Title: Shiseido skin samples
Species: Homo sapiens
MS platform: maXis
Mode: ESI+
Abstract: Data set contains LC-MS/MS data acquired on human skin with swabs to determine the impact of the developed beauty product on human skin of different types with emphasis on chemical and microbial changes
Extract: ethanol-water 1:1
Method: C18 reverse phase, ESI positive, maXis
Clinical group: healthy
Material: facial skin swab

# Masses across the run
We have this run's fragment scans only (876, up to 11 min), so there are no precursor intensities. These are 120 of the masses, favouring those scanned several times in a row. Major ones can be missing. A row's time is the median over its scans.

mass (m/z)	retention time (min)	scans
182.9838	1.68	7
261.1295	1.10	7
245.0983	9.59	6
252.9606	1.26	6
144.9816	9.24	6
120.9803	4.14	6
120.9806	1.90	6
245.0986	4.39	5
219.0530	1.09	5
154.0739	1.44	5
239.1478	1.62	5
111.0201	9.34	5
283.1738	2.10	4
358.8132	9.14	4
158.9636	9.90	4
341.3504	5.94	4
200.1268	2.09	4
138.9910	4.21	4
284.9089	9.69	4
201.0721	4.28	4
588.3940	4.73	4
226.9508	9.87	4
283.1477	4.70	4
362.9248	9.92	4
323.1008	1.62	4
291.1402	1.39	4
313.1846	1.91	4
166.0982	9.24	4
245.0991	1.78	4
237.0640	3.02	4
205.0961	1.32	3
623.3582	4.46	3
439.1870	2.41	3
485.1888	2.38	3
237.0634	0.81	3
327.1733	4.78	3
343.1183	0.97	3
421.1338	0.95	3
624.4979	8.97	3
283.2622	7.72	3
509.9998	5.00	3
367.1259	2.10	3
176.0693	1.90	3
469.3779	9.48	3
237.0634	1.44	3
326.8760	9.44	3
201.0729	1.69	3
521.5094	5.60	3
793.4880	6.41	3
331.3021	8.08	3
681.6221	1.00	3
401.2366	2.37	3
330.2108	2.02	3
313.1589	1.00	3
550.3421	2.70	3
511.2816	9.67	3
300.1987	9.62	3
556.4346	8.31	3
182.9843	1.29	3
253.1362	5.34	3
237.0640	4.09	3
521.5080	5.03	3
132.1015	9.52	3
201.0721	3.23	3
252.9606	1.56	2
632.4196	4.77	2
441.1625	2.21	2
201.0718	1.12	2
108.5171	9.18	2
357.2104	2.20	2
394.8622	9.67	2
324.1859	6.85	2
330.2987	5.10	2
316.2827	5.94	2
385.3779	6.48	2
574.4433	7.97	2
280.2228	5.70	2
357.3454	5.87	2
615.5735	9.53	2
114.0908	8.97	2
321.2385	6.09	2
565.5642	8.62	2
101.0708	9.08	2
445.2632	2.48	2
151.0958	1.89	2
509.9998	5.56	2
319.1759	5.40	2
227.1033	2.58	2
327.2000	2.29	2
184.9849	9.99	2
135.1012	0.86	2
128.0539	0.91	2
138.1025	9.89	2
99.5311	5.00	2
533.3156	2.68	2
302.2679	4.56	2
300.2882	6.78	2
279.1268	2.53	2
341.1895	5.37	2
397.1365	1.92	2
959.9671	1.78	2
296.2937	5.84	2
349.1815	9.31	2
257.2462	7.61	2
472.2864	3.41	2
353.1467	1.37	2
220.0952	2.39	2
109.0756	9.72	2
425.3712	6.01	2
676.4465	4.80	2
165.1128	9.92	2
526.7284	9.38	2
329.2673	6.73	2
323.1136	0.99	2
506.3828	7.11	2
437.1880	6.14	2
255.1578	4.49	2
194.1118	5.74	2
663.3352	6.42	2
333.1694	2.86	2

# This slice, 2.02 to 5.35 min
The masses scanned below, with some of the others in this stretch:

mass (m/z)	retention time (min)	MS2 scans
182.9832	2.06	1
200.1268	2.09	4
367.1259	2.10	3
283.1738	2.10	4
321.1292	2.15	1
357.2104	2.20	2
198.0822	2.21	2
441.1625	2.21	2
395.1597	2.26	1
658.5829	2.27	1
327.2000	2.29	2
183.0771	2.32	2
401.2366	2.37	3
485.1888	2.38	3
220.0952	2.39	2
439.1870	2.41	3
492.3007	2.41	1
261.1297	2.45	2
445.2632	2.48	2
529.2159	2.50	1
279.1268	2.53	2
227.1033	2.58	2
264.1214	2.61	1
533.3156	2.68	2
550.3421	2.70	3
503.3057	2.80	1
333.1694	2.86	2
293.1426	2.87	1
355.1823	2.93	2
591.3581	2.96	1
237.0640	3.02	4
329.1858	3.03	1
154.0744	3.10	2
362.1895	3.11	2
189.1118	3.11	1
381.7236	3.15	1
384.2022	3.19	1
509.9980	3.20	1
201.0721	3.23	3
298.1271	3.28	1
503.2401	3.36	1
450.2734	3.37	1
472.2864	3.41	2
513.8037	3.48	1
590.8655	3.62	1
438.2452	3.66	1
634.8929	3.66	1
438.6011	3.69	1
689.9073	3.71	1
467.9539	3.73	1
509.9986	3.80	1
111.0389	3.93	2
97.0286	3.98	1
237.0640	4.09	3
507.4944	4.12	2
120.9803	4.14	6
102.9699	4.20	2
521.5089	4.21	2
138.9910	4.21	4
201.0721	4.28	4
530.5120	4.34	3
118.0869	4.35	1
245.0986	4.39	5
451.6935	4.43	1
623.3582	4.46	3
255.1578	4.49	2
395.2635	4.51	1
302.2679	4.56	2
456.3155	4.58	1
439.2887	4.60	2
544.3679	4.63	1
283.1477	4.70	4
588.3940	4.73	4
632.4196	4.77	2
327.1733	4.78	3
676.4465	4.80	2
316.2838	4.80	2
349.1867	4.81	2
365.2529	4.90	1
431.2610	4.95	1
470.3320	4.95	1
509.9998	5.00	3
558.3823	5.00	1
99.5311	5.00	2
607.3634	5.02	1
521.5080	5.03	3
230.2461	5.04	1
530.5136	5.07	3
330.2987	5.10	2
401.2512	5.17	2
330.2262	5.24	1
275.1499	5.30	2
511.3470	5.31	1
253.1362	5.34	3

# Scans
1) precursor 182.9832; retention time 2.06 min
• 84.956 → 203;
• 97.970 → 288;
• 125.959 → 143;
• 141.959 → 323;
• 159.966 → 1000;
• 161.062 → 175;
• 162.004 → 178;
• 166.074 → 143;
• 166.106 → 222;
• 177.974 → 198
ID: Likely inorganic or metal-containing ion. A better scan would help confirm this. Estimated probability 0.61.

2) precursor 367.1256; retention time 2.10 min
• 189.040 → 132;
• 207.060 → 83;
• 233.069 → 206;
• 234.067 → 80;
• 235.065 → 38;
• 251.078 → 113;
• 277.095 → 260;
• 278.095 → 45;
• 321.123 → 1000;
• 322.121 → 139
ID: Mass differences fit CH2O2 to 321.123. Formula candidates: C18H18F3N2O3+, score 0.11.

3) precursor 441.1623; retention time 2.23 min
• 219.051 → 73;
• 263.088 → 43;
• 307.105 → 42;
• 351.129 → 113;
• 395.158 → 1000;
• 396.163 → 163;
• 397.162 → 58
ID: Mass differences fit CH2O2 to 395.158. Formula candidates: C18H25N4O9+, score 0.08.

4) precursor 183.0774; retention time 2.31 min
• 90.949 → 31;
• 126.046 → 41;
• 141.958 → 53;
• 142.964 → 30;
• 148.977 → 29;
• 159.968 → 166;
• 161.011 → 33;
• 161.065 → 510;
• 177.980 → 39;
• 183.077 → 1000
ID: Likely inorganic or metal-containing ion. A better scan would help confirm this. Estimated probability 0.76.

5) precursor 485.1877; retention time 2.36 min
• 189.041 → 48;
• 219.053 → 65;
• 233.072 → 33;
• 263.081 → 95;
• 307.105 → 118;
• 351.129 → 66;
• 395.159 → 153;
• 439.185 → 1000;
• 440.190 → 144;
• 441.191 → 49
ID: Mass differences fit CH2O2 to 439.185. Formula candidates: C25H29N2O8+, score 0.10.

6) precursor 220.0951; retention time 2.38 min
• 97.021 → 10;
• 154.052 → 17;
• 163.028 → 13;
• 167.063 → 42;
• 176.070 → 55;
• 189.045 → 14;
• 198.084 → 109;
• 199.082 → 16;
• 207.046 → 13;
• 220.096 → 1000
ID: Tentative composition C12H14NO3+. A better scan would help confirm this.

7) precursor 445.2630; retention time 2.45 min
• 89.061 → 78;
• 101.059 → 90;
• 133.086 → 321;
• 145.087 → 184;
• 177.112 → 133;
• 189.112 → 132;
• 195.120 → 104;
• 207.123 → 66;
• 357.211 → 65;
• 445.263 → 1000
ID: Tentatively OCCOCCOCCOCCOCCOCCOCCOCCOCCOCO or a related isomer (C19H40O11, [M+H]+). Estimated probability 0.50.
Assigned peaks:
- m/z 445.263 C19H41O11+ precursor
- m/z 357.211 C15H33O9+ (loss of C4H8O2)
- m/z 207.123 C9H19O5+
- m/z 189.112 C9H17O4+
- m/z 177.112 C8H17O4+
- m/z 145.087 C7H13O3+
- m/z 133.086 C6H13O3+
- m/z 101.059 C5H9O2+
- m/z 89.061 C4H9O2+

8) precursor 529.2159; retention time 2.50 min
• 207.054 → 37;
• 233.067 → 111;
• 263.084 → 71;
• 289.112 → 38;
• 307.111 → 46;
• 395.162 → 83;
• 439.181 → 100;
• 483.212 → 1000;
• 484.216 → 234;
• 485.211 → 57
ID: Mass differences fit CH2O2 to 483.212. Formula candidates: C31H33N2O4S+, score 0.20.

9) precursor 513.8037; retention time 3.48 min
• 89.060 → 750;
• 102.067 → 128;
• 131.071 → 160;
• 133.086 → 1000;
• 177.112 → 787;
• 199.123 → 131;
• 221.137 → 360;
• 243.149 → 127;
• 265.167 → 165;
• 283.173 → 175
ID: Low-mass fragments fit 89.060 C4H9O2+. Commonly read as 89.060 (polyethylene glycol unit), though other structures fit.

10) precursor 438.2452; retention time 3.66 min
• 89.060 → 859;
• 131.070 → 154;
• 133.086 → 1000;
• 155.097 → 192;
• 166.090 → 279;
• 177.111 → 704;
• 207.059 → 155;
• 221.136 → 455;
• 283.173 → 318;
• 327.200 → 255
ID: Low-mass fragments fit 89.060 C4H9O2+. Commonly read as 89.060 (polyethylene glycol unit), though other structures fit.

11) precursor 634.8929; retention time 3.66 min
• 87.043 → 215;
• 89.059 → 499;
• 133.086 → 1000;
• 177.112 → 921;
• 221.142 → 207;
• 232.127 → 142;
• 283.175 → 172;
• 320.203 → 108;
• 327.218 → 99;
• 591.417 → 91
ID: Low-mass fragments fit 89.059 C4H9O2+, 87.043 C4H7O2+. Commonly read as 89.059 (polyethylene glycol unit), though other structures fit.

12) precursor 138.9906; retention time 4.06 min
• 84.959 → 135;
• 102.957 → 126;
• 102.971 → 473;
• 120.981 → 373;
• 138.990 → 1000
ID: Reads as calcium adduct ion (CaCH7O5+). Estimated probability 0.79.

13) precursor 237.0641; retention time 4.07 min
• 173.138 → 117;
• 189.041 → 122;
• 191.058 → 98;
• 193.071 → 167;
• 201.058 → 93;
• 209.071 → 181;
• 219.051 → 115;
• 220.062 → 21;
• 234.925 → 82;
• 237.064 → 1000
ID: Likely metal adduct ion. A better scan would help confirm this. Estimated probability 0.85.

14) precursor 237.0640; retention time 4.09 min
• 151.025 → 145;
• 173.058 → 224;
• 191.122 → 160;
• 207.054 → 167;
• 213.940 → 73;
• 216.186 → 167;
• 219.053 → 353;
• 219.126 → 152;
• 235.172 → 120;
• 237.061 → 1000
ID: Likely metal adduct ion. A better scan would help confirm this. Estimated probability 0.85.

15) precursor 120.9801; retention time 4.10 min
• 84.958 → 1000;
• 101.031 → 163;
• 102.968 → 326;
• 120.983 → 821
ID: Likely inorganic or metal-containing ion. A better scan would help confirm this. Estimated probability 0.77.

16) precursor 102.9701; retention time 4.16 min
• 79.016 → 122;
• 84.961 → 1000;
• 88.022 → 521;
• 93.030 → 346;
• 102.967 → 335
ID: Likely inorganic or metal-containing ion. A better scan would help confirm this. Estimated probability 0.78.

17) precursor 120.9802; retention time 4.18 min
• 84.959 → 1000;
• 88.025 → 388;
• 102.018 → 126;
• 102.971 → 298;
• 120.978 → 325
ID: Reads as calcium adduct ion (CaCH5O4+). A better scan would help confirm this. Estimated probability 0.79.

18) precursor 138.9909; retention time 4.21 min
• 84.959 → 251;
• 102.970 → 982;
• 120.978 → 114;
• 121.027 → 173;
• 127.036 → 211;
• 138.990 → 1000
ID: Reads as calcium adduct ion (CaCH7O5+). A better scan would help confirm this. Estimated probability 0.77.

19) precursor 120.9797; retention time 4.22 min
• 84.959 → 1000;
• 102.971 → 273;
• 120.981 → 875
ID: Reads as calcium adduct ion (CaCH5O4+). A better scan would help confirm this. Estimated probability 0.81.

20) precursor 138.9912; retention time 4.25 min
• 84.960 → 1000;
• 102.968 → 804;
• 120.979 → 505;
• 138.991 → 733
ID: Reads as calcium adduct ion (CaCH7O5+). Estimated probability 0.79.

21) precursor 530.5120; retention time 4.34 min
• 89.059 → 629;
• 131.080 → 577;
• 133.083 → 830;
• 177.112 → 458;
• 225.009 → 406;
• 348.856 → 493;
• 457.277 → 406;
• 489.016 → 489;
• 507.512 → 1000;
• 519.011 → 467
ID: Low-mass fragments fit 131.080 C5H11N2O2+, 89.059 C4H9O2+. Commonly read as 89.059 (polyethylene glycol unit), though other structures fit.

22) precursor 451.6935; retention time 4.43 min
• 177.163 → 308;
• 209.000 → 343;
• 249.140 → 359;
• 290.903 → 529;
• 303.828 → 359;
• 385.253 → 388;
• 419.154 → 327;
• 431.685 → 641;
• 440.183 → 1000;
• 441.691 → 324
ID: Mass differences fit HF to 431.685.

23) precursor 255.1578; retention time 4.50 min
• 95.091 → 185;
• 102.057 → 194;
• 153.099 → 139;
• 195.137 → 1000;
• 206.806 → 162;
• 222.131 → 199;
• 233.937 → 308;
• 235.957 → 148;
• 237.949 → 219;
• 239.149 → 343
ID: Tentative composition C12H24NaO4+. A better scan would help confirm this. Some main peaks are unassigned, so the spectrum may be mixed.

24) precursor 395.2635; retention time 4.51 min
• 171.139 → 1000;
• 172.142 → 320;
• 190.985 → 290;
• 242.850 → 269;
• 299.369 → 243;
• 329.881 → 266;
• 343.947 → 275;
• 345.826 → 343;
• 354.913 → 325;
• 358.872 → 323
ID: Tentative composition C20H35N4O4+. A better scan would help confirm this. Some main peaks are unassigned, so the spectrum may be mixed.

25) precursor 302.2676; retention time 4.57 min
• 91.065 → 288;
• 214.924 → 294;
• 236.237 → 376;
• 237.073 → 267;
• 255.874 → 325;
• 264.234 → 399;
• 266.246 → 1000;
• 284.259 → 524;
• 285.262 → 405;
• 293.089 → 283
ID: Tentative composition C17H36NO3+. Some main peaks are unassigned, so the spectrum may be mixed.

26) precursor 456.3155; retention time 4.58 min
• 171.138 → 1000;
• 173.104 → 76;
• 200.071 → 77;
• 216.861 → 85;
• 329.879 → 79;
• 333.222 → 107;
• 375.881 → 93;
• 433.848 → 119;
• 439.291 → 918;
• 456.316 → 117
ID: Tentative composition C21H46NO9+. This ion alone may not settle the call. Estimated probability 0.79.
Assigned peaks:
- m/z 456.316 C21H46NO9+ precursor
- m/z 439.291 C21H43O9+ (loss of NH3)
- m/z 171.138 C10H19O2+

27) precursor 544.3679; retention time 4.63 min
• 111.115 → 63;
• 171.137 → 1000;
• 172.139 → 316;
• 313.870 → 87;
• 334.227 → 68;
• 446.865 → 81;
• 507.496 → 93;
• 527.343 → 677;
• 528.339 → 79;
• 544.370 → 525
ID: Mass differences fit NH3 to 527.343. Low-mass fragments fit 111.115 C8H15+.

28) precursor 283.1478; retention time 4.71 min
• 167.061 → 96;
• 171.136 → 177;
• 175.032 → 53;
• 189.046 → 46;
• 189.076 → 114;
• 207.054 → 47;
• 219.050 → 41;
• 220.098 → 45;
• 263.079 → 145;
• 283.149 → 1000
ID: No annotation.

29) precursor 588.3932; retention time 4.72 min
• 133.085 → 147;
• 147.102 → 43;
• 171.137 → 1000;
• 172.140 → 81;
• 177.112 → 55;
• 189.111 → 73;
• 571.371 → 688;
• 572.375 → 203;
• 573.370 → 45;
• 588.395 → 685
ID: Tentatively CCCCCCCC(=O)OCCOCCOCCOCCOCC(O)COCCOCCOCCOCCO or a related isomer (C27H54O12, [M+NH4]+). Estimated probability 0.50.
Structure candidates for C27H54O12 [M+NH4]+, most likely first:
- CCCCCCCC(=O)OCCOCCOCCOCCOCC(O)COCCOCCOCCOCCO 14%
- CCCCCCCC(=O)OCCOCCOCCOCCOCCOCCOCCOCCOCC(O)CO 4%
- CCCCC(CC)C(=O)OCCOCCOCCOCCOCC(O)COCCOCCOCCOCCO (in silico) 3%
- CCCCCCCC(=O)OCCOCC(O)COCCOCCOCCOCCOCCOCCOCCO (in silico) 3%
- not listed 76%
Assigned peaks:
- m/z 588.395 C27H58NO12+ precursor
- m/z 571.371 C27H55O12+ (loss of NH3)
- m/z 189.111 C9H17O4+
- m/z 177.112 C8H17O4+
- m/z 171.137 C10H19O2+
- m/z 147.102 C7H15O3+
- m/z 133.085 C6H13O3+

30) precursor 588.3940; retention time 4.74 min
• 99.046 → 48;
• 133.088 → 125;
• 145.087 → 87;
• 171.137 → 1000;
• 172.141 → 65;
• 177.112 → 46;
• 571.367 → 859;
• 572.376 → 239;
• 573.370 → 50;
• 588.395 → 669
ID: Tentatively CCCCCCCC(=O)OCCOCCOCCOCCOCC(O)COCCOCCOCCOCCO or a related isomer (C27H54O12, [M+NH4]+). Estimated probability 0.50.
Structure candidates for C27H54O12 [M+NH4]+, most likely first:
- CCCCCCCC(=O)OCCOCCOCCOCCOCC(O)COCCOCCOCCOCCO 14%
- CCCCCCCC(=O)OCCOCCOCCOCCOCCOCCOCCOCCOCC(O)CO 4%
- CCCCC(CC)C(=O)OCCOCCOCCOCCOCC(O)COCCOCCOCCOCCO (in silico) 3%
- CCCCCCCC(=O)OCCOCC(O)COCCOCCOCCOCCOCCOCCOCCO (in silico) 3%
- not listed 76%
Assigned peaks:
- m/z 588.395 C27H58NO12+ precursor
- m/z 571.367 C27H55O12+ (loss of NH3)
- m/z 177.112 C8H17O4+
- m/z 171.137 C10H19O2+
- m/z 145.087 C7H13O3+
- m/z 99.046 C5H7O2+

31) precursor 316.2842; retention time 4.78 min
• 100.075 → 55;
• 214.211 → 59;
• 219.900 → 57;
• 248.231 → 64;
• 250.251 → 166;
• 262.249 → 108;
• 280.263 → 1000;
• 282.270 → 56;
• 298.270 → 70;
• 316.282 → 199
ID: Tentative composition C18H38NO3+. Estimated probability 0.88.
Assigned peaks:
- m/z 316.282 C18H38NO3+ precursor
- m/z 280.263 C18H34NO+ (loss of 2 H2O)
- m/z 250.251 C17H32N+
- m/z 100.075 C5H10NO+

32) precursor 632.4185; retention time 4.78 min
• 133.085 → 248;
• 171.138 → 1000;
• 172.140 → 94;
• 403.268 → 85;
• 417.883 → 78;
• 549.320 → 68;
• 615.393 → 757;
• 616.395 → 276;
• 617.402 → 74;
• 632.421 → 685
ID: Mass differences fit NH3 to 615.393.

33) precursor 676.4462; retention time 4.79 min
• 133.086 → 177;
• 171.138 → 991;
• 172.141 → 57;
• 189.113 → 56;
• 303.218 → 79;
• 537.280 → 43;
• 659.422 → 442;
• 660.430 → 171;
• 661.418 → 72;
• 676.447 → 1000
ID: Mass differences fit NH3 to 659.422. Formula candidates: C35H66NO9S+, score 0.19.

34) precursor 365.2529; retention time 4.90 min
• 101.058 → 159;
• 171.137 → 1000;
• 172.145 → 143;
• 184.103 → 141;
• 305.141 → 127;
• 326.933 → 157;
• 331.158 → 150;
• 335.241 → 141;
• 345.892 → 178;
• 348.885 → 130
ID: Mass differences fit CH2O to 335.241. Formula candidates: C18H37O7+, score 0.12.

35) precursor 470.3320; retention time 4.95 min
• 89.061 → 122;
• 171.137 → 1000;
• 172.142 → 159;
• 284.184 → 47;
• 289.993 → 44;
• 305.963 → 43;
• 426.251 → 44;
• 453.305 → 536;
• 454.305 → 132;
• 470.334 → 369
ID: Tentative composition C22H48NO9+. This ion alone may not settle the call. Estimated probability 0.71.
Assigned peaks:
- m/z 470.334 C22H48NO9+ precursor
- m/z 454.305 C21H44NO9+ (loss of CH4)
- m/z 453.305 C22H45O9+ (loss of NH3)
- m/z 171.137 C10H19O2+
- m/z 89.061 C4H9O2+

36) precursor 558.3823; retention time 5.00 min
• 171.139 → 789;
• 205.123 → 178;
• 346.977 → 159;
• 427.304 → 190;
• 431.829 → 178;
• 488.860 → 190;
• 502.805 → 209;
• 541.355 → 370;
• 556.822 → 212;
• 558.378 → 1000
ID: Mass differences fit NH3 to 541.355. Formula candidates: C33H52NO6+, score 0.17.

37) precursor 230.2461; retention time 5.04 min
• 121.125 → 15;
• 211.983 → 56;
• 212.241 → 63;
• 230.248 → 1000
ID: Tentative composition C14H32NO+. A better scan would help confirm this.

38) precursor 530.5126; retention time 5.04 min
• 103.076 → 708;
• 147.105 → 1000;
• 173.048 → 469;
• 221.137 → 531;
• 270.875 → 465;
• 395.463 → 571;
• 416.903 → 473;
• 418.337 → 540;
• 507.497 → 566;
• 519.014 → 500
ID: Formula candidates: C32H68NO4+, score 0.11.

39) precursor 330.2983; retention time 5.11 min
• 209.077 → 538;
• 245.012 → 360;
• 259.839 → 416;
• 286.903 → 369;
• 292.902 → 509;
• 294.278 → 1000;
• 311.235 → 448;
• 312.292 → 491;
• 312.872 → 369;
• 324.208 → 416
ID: Tentative composition C19H40NO3+. A better scan would help confirm this. Some main peaks are unassigned, so the spectrum may be mixed.

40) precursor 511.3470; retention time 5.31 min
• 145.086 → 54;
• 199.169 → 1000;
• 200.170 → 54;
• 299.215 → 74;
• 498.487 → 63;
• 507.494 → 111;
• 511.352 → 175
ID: Tentative composition C25H51O10+. This ion alone may not settle the call. Estimated probability 0.54.
Assigned peaks:
- m/z 511.352 C25H51O10+ precursor
- m/z 199.169 C12H23O2+
- m/z 145.086 C7H13O3+

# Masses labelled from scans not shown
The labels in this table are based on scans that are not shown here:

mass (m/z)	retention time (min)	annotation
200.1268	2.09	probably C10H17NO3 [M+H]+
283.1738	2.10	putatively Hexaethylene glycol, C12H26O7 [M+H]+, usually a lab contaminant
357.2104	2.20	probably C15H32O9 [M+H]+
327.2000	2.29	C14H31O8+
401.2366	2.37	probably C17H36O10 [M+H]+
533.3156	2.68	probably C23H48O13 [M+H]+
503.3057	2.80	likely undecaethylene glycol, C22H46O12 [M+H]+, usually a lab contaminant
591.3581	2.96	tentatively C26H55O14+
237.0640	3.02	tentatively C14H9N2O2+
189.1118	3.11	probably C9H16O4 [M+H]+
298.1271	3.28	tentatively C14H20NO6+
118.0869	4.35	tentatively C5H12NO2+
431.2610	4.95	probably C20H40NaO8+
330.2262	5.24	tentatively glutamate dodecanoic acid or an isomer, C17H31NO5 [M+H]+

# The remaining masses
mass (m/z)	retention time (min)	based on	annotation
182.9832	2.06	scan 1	probably an inorganic or metal-containing ion
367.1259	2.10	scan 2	unlabelled
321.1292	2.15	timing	probably [M+K]+ of the molecule that gives 283.1738 (putatively Hexaethylene glycol), usually a lab contaminant
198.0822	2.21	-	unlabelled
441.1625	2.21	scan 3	unlabelled
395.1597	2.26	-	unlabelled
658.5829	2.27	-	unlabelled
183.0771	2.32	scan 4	probably an inorganic or metal-containing ion
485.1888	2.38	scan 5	unlabelled
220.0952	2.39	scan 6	tentatively C12H14NO3+
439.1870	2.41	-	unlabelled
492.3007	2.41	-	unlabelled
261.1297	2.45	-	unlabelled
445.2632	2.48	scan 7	tentatively OCCOCCOCCOCCOCCOCCOCCOCCOCCOCO or an isomer, C19H40O11 [M+H]+, usually a lab contaminant
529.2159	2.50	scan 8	unlabelled
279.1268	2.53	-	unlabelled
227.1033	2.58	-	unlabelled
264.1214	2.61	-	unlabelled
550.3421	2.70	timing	probably [M+NH4]+ of the molecule that gives 533.3156 (C23H48O13)
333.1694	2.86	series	likely an ethoxylated polymer, one of a series 44.026 Da apart in neutral mass
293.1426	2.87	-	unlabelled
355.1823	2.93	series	likely an ethoxylated polymer, one of a series 44.026 Da apart in neutral mass
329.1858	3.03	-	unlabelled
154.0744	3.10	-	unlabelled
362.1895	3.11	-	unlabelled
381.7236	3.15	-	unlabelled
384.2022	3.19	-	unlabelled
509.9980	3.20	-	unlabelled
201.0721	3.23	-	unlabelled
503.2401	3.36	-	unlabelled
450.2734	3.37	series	likely an ethoxylated polymer, one of a series 44.026 Da apart in neutral mass
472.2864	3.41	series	likely an ethoxylated polymer, one of a series 44.026 Da apart in neutral mass
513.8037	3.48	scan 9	unlabelled
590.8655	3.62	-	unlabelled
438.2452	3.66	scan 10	unlabelled
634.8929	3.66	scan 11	unlabelled
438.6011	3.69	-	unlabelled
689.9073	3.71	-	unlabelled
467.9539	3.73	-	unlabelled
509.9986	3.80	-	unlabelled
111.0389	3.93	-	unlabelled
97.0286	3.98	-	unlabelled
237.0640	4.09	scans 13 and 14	probably a metal adduct ion
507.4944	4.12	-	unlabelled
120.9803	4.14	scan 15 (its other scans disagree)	probably an inorganic or metal-containing ion
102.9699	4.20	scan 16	probably an inorganic or metal-containing ion
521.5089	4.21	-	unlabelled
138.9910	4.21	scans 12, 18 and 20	probably a calcium adduct ion
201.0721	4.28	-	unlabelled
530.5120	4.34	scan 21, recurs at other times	unlabelled (perhaps background, or a peak's tail)
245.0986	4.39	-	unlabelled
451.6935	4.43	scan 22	unlabelled
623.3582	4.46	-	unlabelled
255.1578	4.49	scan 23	tentatively C12H24NaO4+ (the spectrum may be mixed)
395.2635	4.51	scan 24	tentatively C20H35N4O4+ (the spectrum may be mixed)
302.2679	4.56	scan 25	tentatively C17H36NO3+ (the spectrum may be mixed)
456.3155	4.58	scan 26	tentatively C21H46NO9+
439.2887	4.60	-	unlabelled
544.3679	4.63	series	likely an ethoxylated polymer, one of a series 44.026 Da apart in neutral mass
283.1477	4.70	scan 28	unlabelled
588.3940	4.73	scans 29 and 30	tentatively CCCCCCCC(=O)OCCOCCOCCOCCOCC(O)COCCOCCOCCOCCO or an isomer, C27H54O12 [M+NH4]+, usually a lab contaminant
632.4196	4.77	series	likely an ethoxylated polymer, one of a series 44.026 Da apart in neutral mass
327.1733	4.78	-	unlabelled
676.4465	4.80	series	likely an ethoxylated polymer, one of a series 44.026 Da apart in neutral mass
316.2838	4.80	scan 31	tentatively C18H38NO3+
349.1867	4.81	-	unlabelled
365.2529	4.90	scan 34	unlabelled
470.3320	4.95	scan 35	tentatively C22H48NO9+
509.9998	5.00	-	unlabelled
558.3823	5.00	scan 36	unlabelled
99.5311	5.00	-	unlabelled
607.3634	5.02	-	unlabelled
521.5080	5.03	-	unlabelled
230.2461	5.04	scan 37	tentatively C14H32NO+
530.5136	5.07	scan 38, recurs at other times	unlabelled (perhaps background, or a peak's tail)
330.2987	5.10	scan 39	tentatively C19H40NO3+ (the spectrum may be mixed)
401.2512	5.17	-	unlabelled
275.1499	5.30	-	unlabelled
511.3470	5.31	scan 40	tentatively C25H51O10+
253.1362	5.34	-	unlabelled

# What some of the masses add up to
- At 2.10 min, 2 masses probably come from one molecule, putatively Hexaethylene glycol (C12H26O7), usually a lab contaminant: 283.1738 [M+H]+ and 321.1292 [M+K]+.
- At 2.68 min, 2 masses probably come from one molecule, C23H48O13: 533.3156 [M+H]+ and 550.3421 [M+NH4]+.